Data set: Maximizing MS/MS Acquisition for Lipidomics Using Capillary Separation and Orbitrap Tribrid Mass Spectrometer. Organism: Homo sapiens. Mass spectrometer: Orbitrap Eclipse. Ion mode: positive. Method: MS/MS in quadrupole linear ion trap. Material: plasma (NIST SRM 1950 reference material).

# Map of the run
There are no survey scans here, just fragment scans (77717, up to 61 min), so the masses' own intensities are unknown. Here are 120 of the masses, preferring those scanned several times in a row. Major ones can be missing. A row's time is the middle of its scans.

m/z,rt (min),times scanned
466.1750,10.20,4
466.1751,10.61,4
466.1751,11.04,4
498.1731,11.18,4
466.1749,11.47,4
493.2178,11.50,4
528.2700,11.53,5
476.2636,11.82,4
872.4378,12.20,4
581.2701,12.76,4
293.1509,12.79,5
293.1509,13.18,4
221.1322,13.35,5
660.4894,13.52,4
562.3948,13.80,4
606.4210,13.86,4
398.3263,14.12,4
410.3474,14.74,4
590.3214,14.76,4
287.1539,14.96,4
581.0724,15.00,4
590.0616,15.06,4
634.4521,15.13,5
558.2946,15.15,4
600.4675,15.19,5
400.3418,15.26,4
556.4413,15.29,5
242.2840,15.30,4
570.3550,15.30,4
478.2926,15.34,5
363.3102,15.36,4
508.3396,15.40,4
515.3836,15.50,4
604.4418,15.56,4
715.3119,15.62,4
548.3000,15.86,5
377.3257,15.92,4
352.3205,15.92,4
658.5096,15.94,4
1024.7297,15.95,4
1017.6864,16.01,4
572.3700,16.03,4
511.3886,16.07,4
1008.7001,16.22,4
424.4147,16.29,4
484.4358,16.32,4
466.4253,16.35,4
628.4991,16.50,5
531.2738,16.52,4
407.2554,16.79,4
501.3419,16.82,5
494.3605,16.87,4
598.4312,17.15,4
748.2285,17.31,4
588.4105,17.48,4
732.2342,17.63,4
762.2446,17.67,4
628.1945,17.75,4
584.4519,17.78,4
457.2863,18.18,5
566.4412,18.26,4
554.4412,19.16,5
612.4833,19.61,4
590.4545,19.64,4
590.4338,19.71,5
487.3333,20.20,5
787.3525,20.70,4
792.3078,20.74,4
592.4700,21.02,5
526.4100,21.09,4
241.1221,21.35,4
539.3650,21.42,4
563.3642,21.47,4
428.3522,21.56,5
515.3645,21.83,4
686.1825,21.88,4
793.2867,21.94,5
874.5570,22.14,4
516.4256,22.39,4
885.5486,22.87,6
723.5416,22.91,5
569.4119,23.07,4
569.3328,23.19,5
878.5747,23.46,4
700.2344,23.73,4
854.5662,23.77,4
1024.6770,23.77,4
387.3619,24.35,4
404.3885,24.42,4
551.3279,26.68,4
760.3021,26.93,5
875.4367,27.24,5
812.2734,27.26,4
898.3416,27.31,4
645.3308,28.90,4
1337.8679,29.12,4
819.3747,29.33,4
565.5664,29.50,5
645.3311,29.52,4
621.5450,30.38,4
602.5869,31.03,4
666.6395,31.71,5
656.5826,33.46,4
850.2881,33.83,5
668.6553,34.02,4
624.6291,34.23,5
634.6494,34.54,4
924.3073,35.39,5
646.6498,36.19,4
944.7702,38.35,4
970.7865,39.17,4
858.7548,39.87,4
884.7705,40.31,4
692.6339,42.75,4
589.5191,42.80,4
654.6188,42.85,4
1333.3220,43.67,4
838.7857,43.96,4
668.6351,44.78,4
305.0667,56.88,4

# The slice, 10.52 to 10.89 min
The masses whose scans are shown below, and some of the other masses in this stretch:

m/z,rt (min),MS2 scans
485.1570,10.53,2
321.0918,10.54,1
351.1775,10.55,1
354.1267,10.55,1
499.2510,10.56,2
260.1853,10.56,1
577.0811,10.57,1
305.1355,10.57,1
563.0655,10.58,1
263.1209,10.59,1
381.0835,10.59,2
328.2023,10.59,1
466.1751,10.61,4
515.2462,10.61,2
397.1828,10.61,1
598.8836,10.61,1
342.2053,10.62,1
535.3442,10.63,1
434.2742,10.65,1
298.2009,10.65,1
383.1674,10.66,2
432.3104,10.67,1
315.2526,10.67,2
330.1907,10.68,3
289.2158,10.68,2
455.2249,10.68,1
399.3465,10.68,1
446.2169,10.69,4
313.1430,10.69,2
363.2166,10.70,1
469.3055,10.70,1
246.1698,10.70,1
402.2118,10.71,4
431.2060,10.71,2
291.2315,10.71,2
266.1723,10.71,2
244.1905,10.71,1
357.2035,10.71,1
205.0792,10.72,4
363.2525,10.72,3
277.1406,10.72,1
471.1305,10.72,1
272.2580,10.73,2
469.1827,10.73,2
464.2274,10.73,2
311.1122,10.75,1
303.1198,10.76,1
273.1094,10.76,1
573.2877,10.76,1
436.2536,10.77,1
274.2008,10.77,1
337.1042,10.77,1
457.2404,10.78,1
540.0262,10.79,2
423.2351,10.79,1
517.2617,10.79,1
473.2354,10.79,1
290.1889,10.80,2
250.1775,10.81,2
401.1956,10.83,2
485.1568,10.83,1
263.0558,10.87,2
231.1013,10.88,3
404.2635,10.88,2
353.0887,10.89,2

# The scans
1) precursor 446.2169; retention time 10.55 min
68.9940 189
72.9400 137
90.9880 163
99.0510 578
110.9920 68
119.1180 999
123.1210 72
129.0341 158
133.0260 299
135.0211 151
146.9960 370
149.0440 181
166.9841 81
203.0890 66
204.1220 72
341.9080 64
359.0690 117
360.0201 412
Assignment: Tentative composition C24H32NO7+. This scan alone may not settle the call. Some main peaks are unassigned, so the spectrum may be mixed.

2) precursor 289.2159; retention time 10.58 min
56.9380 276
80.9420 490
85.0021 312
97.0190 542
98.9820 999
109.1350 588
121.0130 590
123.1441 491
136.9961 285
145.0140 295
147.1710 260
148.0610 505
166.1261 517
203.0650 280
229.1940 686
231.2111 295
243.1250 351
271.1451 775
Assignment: Tentative composition C19H29O2+. This scan alone may not settle the call. Some main peaks are unassigned, so the spectrum may be mixed.

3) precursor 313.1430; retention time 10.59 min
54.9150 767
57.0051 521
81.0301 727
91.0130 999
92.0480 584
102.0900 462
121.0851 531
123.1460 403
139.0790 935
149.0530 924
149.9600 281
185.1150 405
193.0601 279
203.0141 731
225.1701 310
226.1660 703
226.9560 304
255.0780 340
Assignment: Not annotated.

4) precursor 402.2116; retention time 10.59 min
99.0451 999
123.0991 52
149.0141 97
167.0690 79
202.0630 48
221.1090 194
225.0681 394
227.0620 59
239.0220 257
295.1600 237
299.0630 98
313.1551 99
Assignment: Reads as siloxane background ion. This scan alone may not settle the call. Confidence 0.93.

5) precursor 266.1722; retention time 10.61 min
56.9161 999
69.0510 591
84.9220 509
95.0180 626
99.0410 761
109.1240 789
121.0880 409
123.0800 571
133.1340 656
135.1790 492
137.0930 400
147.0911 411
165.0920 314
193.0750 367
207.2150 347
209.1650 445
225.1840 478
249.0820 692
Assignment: Unknown.

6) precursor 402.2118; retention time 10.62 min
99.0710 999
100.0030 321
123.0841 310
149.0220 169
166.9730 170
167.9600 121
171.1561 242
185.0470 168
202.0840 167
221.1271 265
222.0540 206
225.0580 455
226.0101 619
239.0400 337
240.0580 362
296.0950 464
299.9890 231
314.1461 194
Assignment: Reads as siloxane background ion. This scan alone may not settle the call. Confidence 0.93.

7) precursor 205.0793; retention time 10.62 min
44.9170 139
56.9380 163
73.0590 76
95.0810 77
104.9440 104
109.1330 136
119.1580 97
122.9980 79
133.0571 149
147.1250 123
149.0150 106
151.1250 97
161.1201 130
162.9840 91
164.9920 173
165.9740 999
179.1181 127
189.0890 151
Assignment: Tentative composition C11H13N2S+. This scan alone may not settle the call. Some main peaks are unassigned, so the spectrum may be mixed.

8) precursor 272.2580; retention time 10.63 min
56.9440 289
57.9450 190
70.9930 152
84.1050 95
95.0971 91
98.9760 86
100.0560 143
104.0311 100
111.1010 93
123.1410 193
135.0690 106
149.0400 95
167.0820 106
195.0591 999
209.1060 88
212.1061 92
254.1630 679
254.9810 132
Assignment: Tentative composition C16H34NO2+. Some main peaks are unassigned, so the spectrum may be mixed.

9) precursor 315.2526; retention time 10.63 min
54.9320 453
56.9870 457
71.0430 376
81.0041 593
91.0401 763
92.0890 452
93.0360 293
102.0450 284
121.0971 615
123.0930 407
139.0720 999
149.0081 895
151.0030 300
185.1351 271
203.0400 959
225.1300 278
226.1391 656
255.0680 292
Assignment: Not annotated.

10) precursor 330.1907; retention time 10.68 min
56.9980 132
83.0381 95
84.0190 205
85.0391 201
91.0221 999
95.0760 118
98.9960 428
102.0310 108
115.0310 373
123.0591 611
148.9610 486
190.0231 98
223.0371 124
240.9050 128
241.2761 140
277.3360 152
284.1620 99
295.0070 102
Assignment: No confident match or formula.

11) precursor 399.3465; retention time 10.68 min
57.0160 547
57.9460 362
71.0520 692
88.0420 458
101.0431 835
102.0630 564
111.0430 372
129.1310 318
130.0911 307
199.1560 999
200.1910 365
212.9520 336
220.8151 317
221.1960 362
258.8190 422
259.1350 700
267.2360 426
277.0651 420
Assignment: Tentative composition C24H47O4+. Some main peaks are unassigned, so the spectrum may be mixed.

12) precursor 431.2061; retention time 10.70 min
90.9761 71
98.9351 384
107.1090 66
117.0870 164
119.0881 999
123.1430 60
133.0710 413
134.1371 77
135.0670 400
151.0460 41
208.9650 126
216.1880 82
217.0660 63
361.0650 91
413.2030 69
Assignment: The ion is C24H31O7+. This scan alone may not settle the call. Some main peaks are unassigned, so the spectrum may be mixed.

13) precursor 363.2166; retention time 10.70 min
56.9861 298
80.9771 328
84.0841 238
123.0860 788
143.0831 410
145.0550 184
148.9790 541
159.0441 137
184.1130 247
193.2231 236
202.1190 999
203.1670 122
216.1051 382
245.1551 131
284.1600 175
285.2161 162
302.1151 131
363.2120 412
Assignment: Tentative composition C21H31O5+. Some main peaks are unassigned, so the spectrum may be mixed.

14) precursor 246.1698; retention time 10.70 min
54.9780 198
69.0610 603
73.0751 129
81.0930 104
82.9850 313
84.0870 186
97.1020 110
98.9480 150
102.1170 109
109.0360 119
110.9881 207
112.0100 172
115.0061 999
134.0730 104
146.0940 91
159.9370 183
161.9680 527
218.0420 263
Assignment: Tentative composition C12H24NO4+. Some main peaks are unassigned, so the spectrum may be mixed.

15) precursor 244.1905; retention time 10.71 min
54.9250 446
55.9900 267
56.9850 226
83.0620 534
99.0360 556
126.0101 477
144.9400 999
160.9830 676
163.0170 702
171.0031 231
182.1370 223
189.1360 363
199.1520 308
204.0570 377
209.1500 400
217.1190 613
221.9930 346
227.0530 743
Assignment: Tentative composition C13H26NO3+. Some main peaks are unassigned, so the spectrum may be mixed.

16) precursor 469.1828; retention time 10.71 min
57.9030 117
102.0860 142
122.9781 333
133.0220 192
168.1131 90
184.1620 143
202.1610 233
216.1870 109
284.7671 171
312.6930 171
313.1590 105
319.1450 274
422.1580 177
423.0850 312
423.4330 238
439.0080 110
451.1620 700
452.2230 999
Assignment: Tentative composition C24H30NaO8+. Another ion of the same compound would help confirm this.

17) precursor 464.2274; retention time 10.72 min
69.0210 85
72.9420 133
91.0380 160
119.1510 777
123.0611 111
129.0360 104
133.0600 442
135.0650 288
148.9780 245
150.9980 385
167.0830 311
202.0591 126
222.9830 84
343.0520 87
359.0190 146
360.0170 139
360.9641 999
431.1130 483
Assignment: Unassigned.

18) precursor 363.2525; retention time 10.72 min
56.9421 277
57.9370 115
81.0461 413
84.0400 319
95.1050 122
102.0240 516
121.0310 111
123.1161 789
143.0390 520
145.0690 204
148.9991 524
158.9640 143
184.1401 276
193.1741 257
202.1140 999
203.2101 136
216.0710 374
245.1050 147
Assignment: Tentative composition C22H35O4+. This scan alone may not settle the call. Some main peaks are unassigned, so the spectrum may be mixed.

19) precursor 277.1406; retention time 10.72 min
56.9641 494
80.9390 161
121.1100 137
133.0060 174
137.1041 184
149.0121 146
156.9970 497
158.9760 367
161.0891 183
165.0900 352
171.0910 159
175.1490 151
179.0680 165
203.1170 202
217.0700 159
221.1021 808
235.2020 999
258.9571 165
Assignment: Not annotated.

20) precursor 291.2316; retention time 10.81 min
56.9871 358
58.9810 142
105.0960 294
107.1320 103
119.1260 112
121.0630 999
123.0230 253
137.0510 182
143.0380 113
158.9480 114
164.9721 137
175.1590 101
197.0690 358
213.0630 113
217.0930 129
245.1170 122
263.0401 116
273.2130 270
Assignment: Not annotated.

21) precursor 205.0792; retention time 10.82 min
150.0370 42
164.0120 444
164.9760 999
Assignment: Tentative composition C11H13N2S+. This scan alone may not settle the call. Some main peaks are unassigned, so the spectrum may be mixed.

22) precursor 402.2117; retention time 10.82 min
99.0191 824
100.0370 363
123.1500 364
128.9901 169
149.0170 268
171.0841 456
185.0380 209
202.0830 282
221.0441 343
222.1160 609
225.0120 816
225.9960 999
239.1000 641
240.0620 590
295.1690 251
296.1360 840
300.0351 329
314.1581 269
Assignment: Reads as siloxane background ion. This scan alone may not settle the call. Confidence 0.93.

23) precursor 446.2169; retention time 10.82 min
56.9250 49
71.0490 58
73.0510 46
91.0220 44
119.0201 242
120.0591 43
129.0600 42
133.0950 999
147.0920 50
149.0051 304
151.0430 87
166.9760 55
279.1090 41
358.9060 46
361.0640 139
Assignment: Tentative composition C24H32NO7+. This scan alone may not settle the call.

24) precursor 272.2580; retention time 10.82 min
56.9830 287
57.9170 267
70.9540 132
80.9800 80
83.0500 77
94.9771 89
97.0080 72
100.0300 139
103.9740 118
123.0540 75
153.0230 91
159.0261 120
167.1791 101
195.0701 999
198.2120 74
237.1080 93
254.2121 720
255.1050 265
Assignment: Tentative composition C16H34NO2+. Some main peaks are unassigned, so the spectrum may be mixed.

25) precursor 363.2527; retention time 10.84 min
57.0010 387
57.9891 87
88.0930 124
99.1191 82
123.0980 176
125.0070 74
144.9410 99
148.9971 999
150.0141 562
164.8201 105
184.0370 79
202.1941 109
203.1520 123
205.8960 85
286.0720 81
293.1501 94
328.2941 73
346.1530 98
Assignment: Tentative composition C22H35O4+. Some main peaks are unassigned, so the spectrum may be mixed.

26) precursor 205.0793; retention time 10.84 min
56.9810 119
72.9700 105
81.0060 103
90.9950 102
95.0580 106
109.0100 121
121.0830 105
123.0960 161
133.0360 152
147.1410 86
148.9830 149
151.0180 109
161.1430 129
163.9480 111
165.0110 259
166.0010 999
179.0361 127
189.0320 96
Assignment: Tentative composition C11H13N2S+. This scan alone may not settle the call. Some main peaks are unassigned, so the spectrum may be mixed.

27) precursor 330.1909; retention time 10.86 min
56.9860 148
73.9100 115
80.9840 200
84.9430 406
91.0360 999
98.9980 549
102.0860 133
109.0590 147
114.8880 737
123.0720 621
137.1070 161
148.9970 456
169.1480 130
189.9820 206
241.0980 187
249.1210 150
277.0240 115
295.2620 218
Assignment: No confident match or formula.

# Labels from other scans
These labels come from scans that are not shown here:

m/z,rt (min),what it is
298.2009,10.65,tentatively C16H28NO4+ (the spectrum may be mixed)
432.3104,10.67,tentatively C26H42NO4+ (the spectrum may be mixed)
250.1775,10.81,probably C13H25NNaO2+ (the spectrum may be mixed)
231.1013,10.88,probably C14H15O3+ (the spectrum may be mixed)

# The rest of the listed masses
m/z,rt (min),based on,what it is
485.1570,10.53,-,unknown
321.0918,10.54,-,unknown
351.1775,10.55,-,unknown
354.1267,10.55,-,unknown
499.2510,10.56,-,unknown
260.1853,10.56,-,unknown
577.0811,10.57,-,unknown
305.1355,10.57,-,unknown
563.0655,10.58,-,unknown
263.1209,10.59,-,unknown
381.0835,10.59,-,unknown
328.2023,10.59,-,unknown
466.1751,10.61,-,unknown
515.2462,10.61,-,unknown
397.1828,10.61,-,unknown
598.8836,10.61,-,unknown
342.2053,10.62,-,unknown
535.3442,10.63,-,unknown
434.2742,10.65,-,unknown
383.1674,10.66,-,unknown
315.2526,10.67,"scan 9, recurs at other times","unknown (perhaps background, or a peak's tail)"
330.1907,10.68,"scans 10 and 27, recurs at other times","unknown (perhaps background, or a peak's tail)"
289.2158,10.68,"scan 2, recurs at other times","tentatively C19H29O2+ (the spectrum may be mixed) (perhaps background, or a peak's tail)"
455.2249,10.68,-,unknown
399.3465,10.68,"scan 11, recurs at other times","tentatively C24H47O4+ (the spectrum may be mixed) (perhaps background, or a peak's tail)"
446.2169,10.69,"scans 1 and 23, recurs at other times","tentatively C24H32NO7+ (the spectrum may be mixed) (perhaps background, or a peak's tail)"
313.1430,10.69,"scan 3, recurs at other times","unknown (perhaps background, or a peak's tail)"
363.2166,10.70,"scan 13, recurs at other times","tentatively C21H31O5+ (the spectrum may be mixed) (perhaps background, or a peak's tail)"
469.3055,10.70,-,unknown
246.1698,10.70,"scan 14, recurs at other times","tentatively C12H24NO4+ (the spectrum may be mixed) (perhaps background, or a peak's tail)"
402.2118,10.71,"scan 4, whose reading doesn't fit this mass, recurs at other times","unknown (perhaps background, or a peak's tail)"
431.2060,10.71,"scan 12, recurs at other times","probably C24H31O7+ (the spectrum may be mixed) (perhaps background, or a peak's tail)"
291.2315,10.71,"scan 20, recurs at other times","unknown (perhaps background, or a peak's tail)"
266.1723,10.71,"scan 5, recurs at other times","unknown (perhaps background, or a peak's tail)"
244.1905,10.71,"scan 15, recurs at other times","tentatively C13H26NO3+ (the spectrum may be mixed) (perhaps background, or a peak's tail)"
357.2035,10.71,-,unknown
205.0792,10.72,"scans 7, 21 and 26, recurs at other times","tentatively C11H13N2S+ (the spectrum may be mixed) (perhaps background, or a peak's tail)"
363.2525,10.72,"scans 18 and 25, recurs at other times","tentatively C22H35O4+ (the spectrum may be mixed) (perhaps background, or a peak's tail)"
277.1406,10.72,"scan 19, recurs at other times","unknown (perhaps background, or a peak's tail)"
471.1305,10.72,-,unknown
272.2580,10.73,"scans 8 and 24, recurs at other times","tentatively C16H34NO2+ (the spectrum may be mixed) (perhaps background, or a peak's tail)"
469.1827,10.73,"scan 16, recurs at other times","tentatively C24H30NaO8+ (perhaps background, or a peak's tail)"
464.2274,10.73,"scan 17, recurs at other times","unknown (perhaps background, or a peak's tail)"
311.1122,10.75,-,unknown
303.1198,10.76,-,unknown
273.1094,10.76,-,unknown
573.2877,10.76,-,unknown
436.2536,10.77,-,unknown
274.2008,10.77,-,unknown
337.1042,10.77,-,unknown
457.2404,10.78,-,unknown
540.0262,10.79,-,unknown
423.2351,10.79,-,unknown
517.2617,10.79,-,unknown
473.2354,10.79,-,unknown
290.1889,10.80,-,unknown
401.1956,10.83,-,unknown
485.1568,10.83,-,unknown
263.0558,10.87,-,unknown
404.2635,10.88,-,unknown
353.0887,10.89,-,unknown